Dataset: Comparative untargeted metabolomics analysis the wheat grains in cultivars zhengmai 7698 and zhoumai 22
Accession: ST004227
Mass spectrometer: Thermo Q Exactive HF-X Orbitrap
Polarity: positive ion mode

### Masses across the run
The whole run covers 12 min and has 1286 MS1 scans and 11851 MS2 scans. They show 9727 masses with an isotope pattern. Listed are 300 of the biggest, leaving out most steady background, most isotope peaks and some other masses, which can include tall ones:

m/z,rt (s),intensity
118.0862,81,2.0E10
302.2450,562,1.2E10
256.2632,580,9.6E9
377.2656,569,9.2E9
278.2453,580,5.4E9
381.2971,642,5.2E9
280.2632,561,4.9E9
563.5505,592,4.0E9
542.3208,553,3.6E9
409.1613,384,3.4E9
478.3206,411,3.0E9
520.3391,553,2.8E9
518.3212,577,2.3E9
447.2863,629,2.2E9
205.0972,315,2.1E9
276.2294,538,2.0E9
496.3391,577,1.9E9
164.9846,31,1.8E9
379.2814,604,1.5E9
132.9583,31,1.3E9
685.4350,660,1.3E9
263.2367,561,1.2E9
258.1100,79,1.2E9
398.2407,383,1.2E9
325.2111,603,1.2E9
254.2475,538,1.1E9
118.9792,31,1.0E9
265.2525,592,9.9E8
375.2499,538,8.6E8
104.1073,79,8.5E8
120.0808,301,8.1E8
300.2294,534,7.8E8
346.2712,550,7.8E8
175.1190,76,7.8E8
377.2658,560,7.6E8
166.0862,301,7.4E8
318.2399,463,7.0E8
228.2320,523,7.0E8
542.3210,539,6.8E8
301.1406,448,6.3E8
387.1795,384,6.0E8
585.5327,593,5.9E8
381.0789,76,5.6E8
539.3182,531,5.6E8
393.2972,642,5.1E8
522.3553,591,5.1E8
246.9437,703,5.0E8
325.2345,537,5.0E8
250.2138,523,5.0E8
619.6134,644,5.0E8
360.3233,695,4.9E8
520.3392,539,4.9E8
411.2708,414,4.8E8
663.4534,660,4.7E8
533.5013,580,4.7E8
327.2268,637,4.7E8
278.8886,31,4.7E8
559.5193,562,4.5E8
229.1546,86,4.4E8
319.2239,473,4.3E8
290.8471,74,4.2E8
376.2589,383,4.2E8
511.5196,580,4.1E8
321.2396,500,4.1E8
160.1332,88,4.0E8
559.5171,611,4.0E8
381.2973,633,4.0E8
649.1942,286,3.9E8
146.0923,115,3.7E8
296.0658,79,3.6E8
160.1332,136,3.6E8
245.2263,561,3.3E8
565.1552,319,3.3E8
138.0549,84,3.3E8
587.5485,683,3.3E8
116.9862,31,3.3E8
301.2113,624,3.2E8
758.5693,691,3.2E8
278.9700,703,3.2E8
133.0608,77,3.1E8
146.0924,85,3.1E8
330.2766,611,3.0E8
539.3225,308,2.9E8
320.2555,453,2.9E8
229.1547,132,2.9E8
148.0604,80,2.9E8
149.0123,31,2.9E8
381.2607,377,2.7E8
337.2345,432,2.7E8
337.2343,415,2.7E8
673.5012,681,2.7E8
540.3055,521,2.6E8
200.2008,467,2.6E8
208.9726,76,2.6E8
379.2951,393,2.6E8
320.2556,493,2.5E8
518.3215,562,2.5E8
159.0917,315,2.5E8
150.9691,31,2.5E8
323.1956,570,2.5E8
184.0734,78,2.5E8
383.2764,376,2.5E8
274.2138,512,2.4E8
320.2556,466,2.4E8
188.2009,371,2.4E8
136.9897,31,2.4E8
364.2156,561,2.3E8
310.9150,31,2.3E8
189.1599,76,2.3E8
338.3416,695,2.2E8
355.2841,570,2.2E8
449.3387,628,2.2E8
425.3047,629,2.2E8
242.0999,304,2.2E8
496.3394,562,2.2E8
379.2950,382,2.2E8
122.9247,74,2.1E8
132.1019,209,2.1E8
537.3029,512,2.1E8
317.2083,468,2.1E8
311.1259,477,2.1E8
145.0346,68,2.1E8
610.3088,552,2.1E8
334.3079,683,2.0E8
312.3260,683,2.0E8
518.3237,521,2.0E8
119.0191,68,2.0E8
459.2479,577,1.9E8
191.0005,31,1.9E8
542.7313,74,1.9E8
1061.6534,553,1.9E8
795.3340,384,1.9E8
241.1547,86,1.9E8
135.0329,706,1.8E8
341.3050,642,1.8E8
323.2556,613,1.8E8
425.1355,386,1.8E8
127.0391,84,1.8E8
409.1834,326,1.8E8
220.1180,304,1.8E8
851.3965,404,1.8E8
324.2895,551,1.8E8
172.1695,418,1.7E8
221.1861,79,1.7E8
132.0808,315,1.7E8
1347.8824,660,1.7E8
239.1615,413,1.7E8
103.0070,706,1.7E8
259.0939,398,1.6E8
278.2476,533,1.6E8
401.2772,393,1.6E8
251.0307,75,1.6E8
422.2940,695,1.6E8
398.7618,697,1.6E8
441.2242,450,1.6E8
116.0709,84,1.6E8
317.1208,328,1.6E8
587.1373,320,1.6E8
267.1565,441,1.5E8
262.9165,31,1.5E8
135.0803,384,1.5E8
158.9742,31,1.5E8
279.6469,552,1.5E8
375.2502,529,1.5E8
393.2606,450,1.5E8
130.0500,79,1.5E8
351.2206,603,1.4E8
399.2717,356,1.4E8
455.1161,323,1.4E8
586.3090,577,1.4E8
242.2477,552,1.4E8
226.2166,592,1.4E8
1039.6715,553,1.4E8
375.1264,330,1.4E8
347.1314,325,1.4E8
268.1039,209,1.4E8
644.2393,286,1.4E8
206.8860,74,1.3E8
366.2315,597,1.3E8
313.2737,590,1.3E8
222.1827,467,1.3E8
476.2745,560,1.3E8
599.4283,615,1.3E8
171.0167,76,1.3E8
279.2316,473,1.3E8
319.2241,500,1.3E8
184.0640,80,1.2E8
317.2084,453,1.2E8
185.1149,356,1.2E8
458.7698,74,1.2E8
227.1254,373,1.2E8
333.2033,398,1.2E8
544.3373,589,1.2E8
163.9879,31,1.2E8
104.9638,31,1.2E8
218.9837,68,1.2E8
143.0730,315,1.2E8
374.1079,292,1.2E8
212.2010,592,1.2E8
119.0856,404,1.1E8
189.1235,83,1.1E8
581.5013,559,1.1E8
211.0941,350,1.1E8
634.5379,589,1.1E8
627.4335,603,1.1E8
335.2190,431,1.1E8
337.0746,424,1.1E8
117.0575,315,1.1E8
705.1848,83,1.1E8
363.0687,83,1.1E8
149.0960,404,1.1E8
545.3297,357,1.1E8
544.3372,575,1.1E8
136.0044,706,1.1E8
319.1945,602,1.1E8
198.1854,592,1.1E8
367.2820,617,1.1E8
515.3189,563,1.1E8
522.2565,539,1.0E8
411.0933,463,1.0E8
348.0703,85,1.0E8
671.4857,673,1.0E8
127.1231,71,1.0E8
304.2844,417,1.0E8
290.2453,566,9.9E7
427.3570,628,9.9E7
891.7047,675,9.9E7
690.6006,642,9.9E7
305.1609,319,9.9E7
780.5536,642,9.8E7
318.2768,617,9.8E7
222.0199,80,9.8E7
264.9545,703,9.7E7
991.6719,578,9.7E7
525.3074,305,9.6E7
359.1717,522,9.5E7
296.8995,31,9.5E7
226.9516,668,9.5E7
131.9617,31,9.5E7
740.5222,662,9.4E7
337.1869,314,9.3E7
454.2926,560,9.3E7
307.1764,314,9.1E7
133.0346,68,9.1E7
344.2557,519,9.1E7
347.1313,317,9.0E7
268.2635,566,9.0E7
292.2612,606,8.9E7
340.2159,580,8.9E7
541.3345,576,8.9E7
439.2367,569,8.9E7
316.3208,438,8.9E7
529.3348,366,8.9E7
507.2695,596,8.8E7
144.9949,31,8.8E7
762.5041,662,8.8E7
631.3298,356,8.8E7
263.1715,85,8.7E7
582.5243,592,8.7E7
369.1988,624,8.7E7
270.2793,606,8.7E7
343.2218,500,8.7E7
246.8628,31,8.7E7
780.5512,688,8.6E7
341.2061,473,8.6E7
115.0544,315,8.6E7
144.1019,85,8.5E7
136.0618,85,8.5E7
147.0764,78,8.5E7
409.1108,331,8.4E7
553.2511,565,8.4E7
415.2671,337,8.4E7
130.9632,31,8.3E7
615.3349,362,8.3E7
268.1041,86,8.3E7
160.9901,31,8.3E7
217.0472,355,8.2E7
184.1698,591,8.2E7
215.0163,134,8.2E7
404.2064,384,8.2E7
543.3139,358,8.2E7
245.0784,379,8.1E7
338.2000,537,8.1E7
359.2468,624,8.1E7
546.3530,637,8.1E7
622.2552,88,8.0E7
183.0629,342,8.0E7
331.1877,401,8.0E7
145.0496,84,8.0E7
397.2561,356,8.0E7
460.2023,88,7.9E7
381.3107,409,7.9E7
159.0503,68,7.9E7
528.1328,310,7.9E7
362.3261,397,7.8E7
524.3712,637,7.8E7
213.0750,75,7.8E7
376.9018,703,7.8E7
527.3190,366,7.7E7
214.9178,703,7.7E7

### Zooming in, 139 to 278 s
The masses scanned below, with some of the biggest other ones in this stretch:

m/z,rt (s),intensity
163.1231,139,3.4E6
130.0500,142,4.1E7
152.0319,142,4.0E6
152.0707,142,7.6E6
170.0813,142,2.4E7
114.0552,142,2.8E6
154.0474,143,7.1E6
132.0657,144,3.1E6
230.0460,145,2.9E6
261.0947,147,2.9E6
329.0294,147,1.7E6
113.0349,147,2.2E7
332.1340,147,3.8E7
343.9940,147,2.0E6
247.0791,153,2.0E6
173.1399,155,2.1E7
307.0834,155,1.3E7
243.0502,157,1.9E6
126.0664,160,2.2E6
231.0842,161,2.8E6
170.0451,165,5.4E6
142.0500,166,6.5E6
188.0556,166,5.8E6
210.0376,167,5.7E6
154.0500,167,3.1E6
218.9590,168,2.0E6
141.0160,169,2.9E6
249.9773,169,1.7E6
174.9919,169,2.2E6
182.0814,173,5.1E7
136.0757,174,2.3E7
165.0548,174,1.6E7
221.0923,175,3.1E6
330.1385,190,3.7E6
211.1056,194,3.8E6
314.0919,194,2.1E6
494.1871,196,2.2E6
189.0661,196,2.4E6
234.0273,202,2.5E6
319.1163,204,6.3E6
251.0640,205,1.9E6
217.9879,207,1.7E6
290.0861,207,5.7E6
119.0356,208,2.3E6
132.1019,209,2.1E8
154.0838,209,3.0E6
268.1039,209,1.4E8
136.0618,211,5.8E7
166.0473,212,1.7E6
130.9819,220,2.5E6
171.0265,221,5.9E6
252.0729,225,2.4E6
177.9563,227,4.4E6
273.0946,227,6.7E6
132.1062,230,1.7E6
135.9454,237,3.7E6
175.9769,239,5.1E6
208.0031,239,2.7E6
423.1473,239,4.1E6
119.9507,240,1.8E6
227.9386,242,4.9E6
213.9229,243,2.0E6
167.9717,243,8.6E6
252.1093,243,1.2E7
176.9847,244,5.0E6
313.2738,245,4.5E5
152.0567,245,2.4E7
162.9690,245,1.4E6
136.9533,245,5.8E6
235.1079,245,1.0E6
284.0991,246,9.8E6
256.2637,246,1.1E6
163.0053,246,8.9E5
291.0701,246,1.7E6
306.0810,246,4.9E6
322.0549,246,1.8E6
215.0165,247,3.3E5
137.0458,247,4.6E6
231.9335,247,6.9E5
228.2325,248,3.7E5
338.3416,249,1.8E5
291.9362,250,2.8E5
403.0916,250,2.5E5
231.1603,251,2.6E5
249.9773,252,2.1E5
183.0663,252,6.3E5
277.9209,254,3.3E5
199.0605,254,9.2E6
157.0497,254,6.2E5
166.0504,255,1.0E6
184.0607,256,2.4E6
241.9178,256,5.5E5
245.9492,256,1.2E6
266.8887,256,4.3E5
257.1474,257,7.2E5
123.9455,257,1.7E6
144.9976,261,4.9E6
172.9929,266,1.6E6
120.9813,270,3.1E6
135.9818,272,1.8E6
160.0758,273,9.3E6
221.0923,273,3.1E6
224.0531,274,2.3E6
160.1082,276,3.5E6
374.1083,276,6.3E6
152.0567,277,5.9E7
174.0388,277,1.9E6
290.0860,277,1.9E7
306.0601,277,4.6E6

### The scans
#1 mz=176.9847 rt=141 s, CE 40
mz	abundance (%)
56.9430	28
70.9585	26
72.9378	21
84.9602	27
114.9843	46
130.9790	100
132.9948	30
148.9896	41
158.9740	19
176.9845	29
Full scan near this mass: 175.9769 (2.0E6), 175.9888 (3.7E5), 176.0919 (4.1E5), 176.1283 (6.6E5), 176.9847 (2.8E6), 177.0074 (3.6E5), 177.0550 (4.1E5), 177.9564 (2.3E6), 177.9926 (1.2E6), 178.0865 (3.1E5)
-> Likely inorganic or metal-containing ion.

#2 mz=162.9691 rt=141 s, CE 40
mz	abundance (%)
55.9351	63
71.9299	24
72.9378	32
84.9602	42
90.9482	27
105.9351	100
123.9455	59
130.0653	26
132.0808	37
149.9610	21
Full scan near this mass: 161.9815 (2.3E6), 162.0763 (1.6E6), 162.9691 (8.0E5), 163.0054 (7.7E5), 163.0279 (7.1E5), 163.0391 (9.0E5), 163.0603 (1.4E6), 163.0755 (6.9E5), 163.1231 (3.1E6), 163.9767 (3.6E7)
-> Likely inorganic or metal-containing ion. The spectrum may be mixed.

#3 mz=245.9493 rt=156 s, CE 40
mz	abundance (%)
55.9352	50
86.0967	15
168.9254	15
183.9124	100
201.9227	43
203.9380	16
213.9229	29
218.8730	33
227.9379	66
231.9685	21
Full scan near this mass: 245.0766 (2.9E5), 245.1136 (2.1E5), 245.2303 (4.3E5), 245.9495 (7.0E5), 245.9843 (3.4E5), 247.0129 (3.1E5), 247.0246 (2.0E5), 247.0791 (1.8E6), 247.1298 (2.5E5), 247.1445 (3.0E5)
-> Likely inorganic or metal-containing ion. The spectrum may be mixed.

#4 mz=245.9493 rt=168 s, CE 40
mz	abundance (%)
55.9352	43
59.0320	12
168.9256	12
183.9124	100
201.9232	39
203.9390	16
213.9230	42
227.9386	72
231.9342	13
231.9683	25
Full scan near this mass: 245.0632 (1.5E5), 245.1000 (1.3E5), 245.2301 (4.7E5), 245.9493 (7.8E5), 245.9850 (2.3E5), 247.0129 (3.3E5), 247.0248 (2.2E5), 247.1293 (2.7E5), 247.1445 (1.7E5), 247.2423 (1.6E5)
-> Likely inorganic or metal-containing ion. The spectrum may be mixed.

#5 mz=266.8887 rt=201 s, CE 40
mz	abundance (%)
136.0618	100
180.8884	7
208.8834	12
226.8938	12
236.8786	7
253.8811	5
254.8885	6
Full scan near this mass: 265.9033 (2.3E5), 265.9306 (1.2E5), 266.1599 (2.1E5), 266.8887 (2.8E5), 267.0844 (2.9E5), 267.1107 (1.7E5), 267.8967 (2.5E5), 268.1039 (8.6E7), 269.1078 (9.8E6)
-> Likely inorganic or metal-containing ion. The spectrum may be mixed.

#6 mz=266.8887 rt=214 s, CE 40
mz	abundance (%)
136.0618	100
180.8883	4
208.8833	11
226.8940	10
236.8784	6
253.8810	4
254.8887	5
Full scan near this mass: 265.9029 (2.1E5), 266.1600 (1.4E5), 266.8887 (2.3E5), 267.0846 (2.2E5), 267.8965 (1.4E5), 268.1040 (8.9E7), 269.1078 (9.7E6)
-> Likely inorganic or metal-containing ion. The spectrum may be mixed.

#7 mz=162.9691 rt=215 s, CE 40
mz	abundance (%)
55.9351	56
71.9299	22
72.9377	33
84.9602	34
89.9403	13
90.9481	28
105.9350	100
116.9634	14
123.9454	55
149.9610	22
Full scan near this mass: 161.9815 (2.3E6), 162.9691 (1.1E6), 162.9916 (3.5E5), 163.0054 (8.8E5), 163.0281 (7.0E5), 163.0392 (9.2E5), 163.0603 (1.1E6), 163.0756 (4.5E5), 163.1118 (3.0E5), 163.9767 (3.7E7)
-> Likely inorganic or metal-containing ion. The spectrum may be mixed.

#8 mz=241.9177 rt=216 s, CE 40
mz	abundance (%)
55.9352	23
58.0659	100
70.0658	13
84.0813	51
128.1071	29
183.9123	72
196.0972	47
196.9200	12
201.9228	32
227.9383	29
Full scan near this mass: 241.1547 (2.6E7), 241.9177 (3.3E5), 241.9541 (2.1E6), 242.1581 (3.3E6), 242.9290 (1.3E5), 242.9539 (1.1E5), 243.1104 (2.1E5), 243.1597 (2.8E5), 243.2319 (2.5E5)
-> Likely iron adduct ion: FeC3H6O7S+. The spectrum may be mixed.

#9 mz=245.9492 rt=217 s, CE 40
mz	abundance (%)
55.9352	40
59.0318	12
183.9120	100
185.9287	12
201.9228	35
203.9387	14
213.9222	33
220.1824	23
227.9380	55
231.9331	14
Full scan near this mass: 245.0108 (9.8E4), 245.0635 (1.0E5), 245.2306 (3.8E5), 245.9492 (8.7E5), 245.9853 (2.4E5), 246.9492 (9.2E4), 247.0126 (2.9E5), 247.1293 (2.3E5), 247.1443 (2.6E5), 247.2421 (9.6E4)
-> Likely inorganic or metal-containing ion.

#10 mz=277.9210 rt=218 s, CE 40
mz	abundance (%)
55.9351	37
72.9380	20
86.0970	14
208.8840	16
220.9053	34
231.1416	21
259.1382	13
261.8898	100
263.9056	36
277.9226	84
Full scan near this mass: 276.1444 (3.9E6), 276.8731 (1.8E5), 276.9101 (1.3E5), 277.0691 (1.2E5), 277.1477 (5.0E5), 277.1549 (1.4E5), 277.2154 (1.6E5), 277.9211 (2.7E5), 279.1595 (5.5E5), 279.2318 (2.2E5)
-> Likely inorganic or metal-containing ion. The spectrum may be mixed.

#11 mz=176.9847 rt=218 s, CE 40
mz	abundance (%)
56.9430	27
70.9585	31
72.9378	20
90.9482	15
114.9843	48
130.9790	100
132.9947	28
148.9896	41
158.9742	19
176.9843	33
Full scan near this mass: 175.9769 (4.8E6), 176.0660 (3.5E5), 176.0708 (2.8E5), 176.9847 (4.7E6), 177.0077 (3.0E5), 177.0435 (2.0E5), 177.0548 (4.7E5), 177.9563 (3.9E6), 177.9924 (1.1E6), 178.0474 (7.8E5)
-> Likely inorganic or metal-containing ion.

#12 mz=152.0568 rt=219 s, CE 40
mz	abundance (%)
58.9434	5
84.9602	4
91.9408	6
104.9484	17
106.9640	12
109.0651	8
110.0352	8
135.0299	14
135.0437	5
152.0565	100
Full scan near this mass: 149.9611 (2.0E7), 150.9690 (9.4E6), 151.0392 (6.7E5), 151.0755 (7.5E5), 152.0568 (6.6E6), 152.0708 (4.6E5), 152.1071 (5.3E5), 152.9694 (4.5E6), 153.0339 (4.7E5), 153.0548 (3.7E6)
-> Composition C5H6N5O+; not identified further.

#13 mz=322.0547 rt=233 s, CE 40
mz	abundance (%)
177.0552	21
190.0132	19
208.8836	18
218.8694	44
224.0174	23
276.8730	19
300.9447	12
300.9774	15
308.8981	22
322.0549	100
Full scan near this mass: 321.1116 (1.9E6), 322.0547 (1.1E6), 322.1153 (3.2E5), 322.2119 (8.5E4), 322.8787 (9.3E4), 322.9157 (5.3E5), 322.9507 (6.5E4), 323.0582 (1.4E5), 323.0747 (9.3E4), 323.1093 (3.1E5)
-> Composition C10H13KN5O5+; not identified further. Another ion of the same compound would help confirm this.

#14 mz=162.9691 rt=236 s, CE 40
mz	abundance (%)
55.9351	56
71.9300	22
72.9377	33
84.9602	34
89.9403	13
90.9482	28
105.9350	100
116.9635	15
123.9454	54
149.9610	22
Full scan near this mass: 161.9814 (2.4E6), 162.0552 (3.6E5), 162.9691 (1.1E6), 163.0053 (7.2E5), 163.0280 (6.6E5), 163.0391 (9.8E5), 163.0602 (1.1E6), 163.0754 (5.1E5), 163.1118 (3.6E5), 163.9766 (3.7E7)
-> Likely inorganic or metal-containing ion. The spectrum may be mixed.

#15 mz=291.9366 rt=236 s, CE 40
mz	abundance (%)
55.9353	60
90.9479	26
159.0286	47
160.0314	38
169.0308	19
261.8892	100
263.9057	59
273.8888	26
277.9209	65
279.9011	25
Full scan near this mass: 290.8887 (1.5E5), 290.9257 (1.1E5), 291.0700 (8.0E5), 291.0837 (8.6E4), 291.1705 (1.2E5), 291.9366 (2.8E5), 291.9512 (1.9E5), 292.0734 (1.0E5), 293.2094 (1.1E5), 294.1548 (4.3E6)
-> Likely inorganic or metal-containing ion. The spectrum may be mixed.

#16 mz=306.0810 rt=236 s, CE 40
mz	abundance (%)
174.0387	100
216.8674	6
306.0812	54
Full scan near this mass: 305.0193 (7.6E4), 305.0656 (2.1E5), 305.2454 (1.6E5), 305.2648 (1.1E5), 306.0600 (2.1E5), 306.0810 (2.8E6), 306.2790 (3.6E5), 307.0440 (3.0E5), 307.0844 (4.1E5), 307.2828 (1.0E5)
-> Elutes with scan 13, and together they fit one molecule, C10H13N5O5, as [M+K]+ there and [M+Na]+ here. Likely Guanosine, Nc1nc2c(ncn2C2OC(CO)C(O)C2O)c(=O)[nH]1 or a close isomer (C10H13N5O5, [M+Na]+). Likely class: Purine nucleosides.
Peak formulas, by exact mass: 306.0812 = precursor; 174.0387 = C5H5N5NaO+
Structure candidates for C10H13N5O5 [M+Na]+, most likely first: Guanosine, Nc1nc2c(ncn2C2OC(CO)C(O)C2O)c(=O)[nH]1: 38%; none of these: 62%

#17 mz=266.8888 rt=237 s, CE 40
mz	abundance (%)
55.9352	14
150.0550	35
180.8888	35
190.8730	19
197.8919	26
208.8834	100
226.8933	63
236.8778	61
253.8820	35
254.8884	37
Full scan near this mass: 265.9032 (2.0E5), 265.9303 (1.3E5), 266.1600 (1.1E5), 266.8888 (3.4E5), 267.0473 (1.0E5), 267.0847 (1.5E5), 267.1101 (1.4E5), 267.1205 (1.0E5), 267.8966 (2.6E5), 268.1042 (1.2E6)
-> Likely inorganic or metal-containing ion. The spectrum may be mixed.

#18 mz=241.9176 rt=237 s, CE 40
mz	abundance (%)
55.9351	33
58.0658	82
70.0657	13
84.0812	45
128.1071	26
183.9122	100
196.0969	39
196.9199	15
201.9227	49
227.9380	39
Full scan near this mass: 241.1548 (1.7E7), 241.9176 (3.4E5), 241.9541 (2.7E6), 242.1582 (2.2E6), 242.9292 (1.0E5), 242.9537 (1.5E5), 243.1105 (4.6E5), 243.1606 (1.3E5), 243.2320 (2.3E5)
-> Likely iron adduct ion: FeC3H6O7S+. The spectrum may be mixed.

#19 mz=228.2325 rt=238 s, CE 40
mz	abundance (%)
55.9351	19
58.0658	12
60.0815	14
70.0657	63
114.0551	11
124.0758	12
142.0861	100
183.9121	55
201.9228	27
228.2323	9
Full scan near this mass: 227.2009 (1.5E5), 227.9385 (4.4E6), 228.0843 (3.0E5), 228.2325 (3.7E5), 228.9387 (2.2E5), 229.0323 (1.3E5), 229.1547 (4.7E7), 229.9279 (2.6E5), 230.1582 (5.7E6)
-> Small ions: 70.0657 C4H8N+, 60.0815 C3H10N+, 58.0658 C3H8N+. No formula scored well. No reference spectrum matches. The spectrum may be mixed.

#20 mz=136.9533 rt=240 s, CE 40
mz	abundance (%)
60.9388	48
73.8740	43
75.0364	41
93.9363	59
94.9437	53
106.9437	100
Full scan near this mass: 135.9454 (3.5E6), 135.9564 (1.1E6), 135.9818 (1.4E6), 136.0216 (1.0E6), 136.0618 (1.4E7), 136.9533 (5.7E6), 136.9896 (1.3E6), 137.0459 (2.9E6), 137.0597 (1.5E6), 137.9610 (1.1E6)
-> Likely inorganic or metal-containing ion. This scan alone may not settle the call. The spectrum may be mixed.

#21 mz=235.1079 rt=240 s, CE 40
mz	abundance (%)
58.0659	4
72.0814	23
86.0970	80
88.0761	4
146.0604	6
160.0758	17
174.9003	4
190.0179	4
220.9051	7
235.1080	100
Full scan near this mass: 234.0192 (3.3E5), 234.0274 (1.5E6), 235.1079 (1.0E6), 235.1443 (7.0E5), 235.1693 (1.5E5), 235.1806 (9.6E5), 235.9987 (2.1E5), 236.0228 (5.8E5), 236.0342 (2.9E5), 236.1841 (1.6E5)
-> Likely formula C12H14N2O3 ([M+H]+, ion C12H15N2O3+). The spectrum may be mixed.

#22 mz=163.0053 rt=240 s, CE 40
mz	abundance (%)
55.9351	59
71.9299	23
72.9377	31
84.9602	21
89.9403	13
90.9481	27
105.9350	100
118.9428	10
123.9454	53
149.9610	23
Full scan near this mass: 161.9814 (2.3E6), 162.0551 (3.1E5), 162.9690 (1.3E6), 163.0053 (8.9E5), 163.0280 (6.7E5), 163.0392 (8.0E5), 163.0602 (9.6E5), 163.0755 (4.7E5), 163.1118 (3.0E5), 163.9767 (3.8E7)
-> Likely inorganic or metal-containing ion. The spectrum may be mixed.

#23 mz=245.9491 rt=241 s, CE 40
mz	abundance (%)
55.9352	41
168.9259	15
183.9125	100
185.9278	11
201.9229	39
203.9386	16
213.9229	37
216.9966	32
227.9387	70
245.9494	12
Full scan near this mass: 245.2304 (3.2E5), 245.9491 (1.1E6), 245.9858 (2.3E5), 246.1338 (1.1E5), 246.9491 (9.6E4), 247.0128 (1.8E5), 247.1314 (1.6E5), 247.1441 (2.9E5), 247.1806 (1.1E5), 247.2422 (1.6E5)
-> Likely inorganic or metal-containing ion.

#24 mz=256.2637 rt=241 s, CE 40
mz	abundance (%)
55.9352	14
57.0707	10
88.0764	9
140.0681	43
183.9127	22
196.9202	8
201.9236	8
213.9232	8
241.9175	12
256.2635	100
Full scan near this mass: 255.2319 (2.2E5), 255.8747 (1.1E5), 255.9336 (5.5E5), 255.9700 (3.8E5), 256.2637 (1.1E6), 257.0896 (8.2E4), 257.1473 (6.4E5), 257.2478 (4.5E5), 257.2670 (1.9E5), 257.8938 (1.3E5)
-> Likely formula C16H33NO ([M+H]+, ion C16H34NO+). The spectrum may be mixed.

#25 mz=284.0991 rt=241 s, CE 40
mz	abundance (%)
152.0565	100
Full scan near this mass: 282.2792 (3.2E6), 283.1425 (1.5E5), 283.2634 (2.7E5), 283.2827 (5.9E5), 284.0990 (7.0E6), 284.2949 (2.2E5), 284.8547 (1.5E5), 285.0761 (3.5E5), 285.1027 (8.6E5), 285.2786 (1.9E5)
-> Appears at about the same time as scan 16, and together they fit one molecule, C10H13N5O5, as [M+Na]+ there and [M+H]+ here. So this ion is probably C10H14N5O5+.
Peak formulas, by exact mass: 152.0565 = C5H6N5O+
Structure candidates for C10H13N5O5 [M+H]+, most likely first: Guanosine, Nc1nc2c(ncn2C2OC(CO)C(O)C2O)c(=O)[nH]1: 38%; none of these: 62%

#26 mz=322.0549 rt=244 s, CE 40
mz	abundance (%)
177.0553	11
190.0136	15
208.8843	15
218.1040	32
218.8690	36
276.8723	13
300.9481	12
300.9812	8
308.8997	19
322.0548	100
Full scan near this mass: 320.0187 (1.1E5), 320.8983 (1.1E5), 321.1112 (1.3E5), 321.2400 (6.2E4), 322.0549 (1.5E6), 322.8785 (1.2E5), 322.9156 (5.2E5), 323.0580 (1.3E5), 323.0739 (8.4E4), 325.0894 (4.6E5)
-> Appears at about the same time as scan 16, and together they fit one molecule, C10H13N5O5, as [M+Na]+ there and [M+K]+ here. The ion is then C10H13KN5O5+.

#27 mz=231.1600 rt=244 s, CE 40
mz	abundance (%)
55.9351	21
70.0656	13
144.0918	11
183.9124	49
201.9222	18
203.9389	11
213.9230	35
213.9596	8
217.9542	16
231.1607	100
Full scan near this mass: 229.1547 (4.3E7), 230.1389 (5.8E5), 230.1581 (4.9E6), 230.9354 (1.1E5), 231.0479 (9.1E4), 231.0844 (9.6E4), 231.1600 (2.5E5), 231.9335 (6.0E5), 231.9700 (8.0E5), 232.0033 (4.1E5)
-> Small ions: 70.0656 C4H8N+. No formula scored well. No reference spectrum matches. The spectrum may be mixed.

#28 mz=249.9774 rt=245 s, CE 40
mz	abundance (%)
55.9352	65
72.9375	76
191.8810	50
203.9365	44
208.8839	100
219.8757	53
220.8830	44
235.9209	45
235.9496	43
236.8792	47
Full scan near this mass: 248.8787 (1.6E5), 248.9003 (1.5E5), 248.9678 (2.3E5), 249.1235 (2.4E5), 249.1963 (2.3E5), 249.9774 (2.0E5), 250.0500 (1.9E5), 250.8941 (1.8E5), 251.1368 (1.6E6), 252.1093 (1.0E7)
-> Likely inorganic or metal-containing ion. The spectrum may be mixed.

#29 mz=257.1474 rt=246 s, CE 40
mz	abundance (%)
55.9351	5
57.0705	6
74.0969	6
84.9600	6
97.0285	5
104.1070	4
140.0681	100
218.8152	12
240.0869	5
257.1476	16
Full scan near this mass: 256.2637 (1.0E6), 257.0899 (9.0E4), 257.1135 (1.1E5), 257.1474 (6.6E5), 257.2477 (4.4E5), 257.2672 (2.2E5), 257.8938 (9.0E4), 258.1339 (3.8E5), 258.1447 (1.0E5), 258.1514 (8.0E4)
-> Composition C10H22N2NaO4+; not identified further.
Peak formulas, by exact mass: 257.1476 = precursor; 140.0681 = C5H11NNaO2+; 104.1070 = C5H14NO+; 97.0285 = C5H5O2+; 74.0969 = C4H12N+; 57.0705 = C4H9+

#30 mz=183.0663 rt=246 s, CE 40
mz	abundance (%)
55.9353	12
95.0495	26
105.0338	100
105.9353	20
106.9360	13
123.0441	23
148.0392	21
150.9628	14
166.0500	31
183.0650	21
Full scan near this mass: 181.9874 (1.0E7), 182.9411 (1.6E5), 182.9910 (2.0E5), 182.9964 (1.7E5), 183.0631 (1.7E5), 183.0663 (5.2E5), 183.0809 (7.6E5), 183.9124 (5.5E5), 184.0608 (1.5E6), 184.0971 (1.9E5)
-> Composition C9H11O4+; not identified further.
Peak formulas, by exact mass: 183.0650 = precursor; 123.0441 = C7H7O2+ loss of C2H4O2; 105.0338 = C7H5O+ loss of C2H6O3; 95.0495 = C6H7O+ loss of C3H4O3

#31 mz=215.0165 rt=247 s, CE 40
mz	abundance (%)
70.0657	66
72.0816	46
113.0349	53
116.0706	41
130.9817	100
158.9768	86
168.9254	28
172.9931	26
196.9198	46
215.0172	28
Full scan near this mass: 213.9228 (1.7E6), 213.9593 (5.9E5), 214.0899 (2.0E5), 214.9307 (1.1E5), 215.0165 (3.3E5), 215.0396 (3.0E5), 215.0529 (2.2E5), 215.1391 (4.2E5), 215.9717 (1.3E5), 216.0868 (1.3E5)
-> Likely inorganic or metal-containing ion. The spectrum may be mixed.

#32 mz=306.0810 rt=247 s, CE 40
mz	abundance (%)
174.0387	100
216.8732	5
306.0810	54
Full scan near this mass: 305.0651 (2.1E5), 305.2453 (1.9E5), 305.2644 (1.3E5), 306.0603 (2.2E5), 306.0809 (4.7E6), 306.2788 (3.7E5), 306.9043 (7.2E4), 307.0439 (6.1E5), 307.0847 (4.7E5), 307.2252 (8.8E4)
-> This mass peaks at the same time as that of scan 13, and the two masses fit one molecule, C10H13N5O5, as [M+K]+ there and [M+Na]+ here. Likely Guanosine, Nc1nc2c(ncn2C2OC(CO)C(O)C2O)c(=O)[nH]1 or a close isomer (C10H13N5O5, [M+Na]+).
Peak formulas, by exact mass: 306.0810 = precursor; 174.0387 = C5H5N5NaO+
Structure candidates for C10H13N5O5 [M+Na]+, most likely first: Guanosine, Nc1nc2c(ncn2C2OC(CO)C(O)C2O)c(=O)[nH]1: 38%; none of these: 62%

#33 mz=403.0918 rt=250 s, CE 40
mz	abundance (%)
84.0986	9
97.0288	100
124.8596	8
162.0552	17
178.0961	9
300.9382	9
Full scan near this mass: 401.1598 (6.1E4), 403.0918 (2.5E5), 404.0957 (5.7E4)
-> Small ions: 97.0288 C5H5O2+. Candidate ion formulas, none certain: C22H15N2O6+ 0.23. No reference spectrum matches.

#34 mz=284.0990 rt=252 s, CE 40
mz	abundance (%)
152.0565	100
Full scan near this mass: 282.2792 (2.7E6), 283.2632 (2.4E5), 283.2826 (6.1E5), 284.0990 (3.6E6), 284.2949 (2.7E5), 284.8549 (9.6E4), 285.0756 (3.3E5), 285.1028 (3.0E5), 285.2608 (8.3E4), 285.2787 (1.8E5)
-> This mass peaks at the same time as that of scan 16, and the two masses fit one molecule, C10H13N5O5, as [M+Na]+ there and [M+H]+ here. So this ion is probably C10H14N5O5+.
Peak formulas, by exact mass: 152.0565 = C5H6N5O+
Structure candidates for C10H13N5O5 [M+H]+, most likely first: Guanosine, Nc1nc2c(ncn2C2OC(CO)C(O)C2O)c(=O)[nH]1: 38%; none of these: 62%

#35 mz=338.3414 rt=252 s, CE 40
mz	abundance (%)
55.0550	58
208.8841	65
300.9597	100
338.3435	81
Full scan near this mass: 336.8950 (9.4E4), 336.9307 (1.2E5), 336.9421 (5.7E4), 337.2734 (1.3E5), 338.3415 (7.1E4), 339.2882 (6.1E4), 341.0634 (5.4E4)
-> Tentative composition C22H44NO+. Much of the strong signal is not assigned to this ion.

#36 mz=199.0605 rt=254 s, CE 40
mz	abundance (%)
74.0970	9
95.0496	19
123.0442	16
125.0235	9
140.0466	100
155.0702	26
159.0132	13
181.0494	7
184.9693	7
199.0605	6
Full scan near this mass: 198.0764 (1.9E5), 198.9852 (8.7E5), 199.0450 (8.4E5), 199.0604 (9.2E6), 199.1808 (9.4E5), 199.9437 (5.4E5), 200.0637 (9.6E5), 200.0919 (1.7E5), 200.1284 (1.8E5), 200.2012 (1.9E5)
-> [M+H]+, C9H10O5, COc1cc(C(=O)O)cc(OC)c1O, Syringic acid [level 2]. Belongs to Benzenoids / Benzene and substituted derivatives.
Peak formulas, by exact mass: 199.0605 = precursor; 181.0494 = C9H9O4+ loss of H2O; 155.0702 = C8H11O3+ loss of CO2; 140.0466 = C7H8O3+•; 125.0235 = C6H5O3+ loss of C3H6O2; 123.0442 = C7H7O2+ loss of C2H4O3; 95.0496 = C6H7O+

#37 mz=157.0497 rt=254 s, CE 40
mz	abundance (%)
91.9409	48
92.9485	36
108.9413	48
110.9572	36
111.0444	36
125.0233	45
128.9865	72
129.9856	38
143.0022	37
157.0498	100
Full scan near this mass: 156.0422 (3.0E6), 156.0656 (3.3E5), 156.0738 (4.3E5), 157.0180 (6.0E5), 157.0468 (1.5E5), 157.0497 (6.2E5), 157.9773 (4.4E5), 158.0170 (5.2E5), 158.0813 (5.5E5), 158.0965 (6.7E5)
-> Losses from the precursor: CH4O to 125.0233, CH2O2 to 111.0444. Small ions: 125.0233 C6H5O3+, 111.0444 C6H7O2+. No formula scored well. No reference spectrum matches. The spectrum may be mixed.

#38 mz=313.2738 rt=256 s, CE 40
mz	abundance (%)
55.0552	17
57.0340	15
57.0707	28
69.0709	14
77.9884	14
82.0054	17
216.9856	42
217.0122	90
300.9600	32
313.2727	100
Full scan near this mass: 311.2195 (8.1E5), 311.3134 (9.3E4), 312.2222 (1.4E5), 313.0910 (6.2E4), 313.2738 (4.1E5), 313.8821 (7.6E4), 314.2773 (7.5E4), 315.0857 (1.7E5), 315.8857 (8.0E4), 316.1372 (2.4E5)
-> Small ions: 57.0707 C4H9+, 57.0340 C3H5O+. No formula scored well. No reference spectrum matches.

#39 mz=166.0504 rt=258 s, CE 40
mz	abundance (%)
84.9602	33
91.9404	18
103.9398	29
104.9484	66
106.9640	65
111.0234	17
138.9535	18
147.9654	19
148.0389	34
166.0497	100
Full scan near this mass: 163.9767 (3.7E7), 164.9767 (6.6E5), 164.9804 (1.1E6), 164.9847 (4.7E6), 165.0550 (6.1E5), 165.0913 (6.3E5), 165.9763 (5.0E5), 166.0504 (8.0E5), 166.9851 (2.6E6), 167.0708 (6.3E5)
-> No formula scored well. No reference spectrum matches. The spectrum may be mixed.

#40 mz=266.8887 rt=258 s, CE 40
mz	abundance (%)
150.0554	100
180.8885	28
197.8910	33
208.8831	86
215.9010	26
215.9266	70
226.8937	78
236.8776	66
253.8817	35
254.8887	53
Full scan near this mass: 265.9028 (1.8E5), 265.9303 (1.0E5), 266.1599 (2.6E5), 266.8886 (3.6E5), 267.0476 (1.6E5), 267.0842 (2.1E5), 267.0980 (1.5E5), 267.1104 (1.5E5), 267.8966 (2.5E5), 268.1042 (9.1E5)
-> Likely inorganic or metal-containing ion. The spectrum may be mixed.

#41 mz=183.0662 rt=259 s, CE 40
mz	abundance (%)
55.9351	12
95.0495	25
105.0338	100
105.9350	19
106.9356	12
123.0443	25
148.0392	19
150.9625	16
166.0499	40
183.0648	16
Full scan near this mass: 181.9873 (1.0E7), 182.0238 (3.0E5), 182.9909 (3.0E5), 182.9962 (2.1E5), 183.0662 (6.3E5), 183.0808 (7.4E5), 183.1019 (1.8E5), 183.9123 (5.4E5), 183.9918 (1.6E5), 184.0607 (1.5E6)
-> Composition C9H11O4+; not identified further.
Peak formulas, by exact mass: 183.0648 = precursor; 123.0443 = C7H7O2+ loss of C2H4O2; 105.0338 = C7H5O+ loss of C2H6O3; 95.0495 = C6H7O+ loss of C3H4O3

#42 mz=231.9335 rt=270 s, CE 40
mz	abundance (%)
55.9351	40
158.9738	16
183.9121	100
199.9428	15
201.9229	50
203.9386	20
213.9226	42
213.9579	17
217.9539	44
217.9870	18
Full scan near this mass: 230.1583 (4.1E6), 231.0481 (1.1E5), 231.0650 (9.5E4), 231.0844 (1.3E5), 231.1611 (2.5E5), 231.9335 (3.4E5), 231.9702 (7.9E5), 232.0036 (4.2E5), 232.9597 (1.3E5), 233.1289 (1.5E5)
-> Likely inorganic or metal-containing ion. The spectrum may be mixed.

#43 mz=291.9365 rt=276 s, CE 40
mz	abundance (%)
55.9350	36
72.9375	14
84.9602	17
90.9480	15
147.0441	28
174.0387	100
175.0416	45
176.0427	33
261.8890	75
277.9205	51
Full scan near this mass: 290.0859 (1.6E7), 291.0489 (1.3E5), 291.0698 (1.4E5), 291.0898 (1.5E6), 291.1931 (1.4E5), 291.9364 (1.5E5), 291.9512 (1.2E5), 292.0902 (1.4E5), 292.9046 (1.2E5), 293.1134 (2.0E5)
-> Likely inorganic or metal-containing ion. This scan alone may not settle the call. The spectrum may be mixed.

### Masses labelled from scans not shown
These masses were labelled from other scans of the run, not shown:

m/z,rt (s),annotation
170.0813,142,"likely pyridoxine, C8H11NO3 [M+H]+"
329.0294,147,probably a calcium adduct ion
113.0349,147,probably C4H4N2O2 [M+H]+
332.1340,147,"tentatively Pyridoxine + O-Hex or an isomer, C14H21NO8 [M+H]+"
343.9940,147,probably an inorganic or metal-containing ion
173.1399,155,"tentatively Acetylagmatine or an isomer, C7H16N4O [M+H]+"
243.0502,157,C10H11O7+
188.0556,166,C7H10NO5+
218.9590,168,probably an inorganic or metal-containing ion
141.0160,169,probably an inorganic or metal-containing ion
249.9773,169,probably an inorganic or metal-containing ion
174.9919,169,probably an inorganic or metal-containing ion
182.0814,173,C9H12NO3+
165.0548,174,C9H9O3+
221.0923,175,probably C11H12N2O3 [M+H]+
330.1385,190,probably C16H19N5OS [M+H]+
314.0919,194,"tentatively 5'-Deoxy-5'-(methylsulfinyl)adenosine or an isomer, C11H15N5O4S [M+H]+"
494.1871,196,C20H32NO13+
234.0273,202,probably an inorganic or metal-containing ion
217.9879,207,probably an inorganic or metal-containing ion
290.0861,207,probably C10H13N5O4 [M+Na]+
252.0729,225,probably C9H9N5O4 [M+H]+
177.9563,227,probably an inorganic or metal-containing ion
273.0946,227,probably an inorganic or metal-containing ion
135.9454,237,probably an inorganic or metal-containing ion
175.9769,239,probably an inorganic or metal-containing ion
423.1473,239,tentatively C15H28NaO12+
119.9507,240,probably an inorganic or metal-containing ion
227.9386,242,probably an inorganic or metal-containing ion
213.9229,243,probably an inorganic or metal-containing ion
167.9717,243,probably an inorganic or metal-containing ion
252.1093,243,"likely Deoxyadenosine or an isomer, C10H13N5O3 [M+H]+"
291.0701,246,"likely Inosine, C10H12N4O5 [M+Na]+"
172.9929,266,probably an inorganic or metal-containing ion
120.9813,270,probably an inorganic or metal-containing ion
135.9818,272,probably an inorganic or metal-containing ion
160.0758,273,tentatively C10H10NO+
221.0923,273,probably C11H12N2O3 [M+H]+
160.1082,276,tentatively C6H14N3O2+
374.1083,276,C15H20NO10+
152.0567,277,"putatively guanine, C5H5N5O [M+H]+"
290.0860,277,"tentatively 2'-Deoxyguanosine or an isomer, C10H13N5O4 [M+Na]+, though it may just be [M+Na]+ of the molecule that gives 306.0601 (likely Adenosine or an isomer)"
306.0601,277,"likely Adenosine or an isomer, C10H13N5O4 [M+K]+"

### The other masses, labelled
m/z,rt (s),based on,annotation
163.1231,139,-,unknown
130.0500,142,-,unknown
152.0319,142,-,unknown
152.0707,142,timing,probably [M+H-H2O]+ of the molecule that gives 170.0813 (likely pyridoxine)
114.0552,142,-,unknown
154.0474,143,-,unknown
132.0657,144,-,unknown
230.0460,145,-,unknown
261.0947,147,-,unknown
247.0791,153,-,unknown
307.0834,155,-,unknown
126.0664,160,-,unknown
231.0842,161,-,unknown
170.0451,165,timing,probably [M+H-H2O]+ of the molecule that gives 188.0556 (C7H9NO5)
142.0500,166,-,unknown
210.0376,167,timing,probably [M+Na]+ of the molecule that gives 188.0556 (C7H9NO5)
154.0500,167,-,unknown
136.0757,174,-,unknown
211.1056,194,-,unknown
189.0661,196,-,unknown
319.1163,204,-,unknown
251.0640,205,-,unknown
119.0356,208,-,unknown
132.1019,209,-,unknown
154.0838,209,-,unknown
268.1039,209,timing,probably [M+H]+ of the molecule that gives 290.0861 (C10H13N5O4)
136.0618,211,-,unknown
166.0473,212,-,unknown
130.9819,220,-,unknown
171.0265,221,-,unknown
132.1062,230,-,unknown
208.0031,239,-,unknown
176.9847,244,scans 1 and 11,probably an inorganic or metal-containing ion
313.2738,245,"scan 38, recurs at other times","unknown (perhaps background, or a peak's tail)"
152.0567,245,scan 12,probably C5H6N5O+
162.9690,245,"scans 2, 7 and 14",probably an inorganic or metal-containing ion
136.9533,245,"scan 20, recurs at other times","probably an inorganic or metal-containing ion (perhaps background, or a peak's tail)"
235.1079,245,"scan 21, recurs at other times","probably C12H14N2O3 [M+H]+ (the spectrum may be mixed) (perhaps background, or a peak's tail)"
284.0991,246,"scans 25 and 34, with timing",probably [M+H]+ of the molecule that gives 306.0810 (likely Guanosine or an isomer)
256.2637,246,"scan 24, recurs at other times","probably C16H33NO [M+H]+ (the spectrum may be mixed) (perhaps background, or a peak's tail)"
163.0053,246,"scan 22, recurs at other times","probably an inorganic or metal-containing ion (perhaps background, or a peak's tail)"
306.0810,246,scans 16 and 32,"likely Guanosine or an isomer, C10H13N5O5 [M+Na]+"
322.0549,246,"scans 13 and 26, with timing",probably [M+K]+ of the molecule that gives 306.0810 (likely Guanosine or an isomer)
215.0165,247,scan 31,probably an inorganic or metal-containing ion
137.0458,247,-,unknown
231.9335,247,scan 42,probably an inorganic or metal-containing ion
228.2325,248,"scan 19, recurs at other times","unknown (perhaps background, or a peak's tail)"
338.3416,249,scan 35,tentatively C22H44NO+ (the spectrum may be mixed)
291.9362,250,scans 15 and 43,probably an inorganic or metal-containing ion
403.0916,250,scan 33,unknown
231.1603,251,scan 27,unknown
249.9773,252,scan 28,probably an inorganic or metal-containing ion
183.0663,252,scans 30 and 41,C9H11O4+
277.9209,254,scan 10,probably an inorganic or metal-containing ion
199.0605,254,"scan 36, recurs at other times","putatively Syringic acid, C9H10O5 [M+H]+ (perhaps background, or a peak's tail)"
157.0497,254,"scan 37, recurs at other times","unknown (perhaps background, or a peak's tail)"
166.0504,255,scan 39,unknown
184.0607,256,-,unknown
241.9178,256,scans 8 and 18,probably an iron adduct ion
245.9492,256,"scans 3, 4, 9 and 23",probably an inorganic or metal-containing ion
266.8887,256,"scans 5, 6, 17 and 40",probably an inorganic or metal-containing ion
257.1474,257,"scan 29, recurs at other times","C10H22N2NaO4+ (perhaps background, or a peak's tail)"
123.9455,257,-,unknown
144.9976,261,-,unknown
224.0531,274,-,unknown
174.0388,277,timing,probably [M+Na]+ of the molecule that gives 152.0567 (putatively guanine)

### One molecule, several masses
- At 142 s, 2 masses probably come from one molecule, likely pyridoxine (C8H11NO3): 170.0813 [M+H]+ and 152.0707 [M+H-H2O]+.
- At 166 s, 3 masses probably come from one molecule, C7H9NO5: 188.0556 [M+H]+, 210.0376 [M+Na]+ and 170.0451 [M+H-H2O]+.
- At 207 s, 2 masses probably come from one molecule, C10H13N5O4: 290.0861 [M+Na]+ and 268.1039 [M+H]+.
- At 246 s, 3 masses probably come from one molecule, likely Guanosine or an isomer (C10H13N5O5): 306.0810 [M+Na]+, 284.0991 [M+H]+ and 322.0549 [M+K]+.
- At 277 s, 2 masses probably come from one molecule, putatively guanine (C5H5N5O): 152.0567 [M+H]+ and 174.0388 [M+Na]+.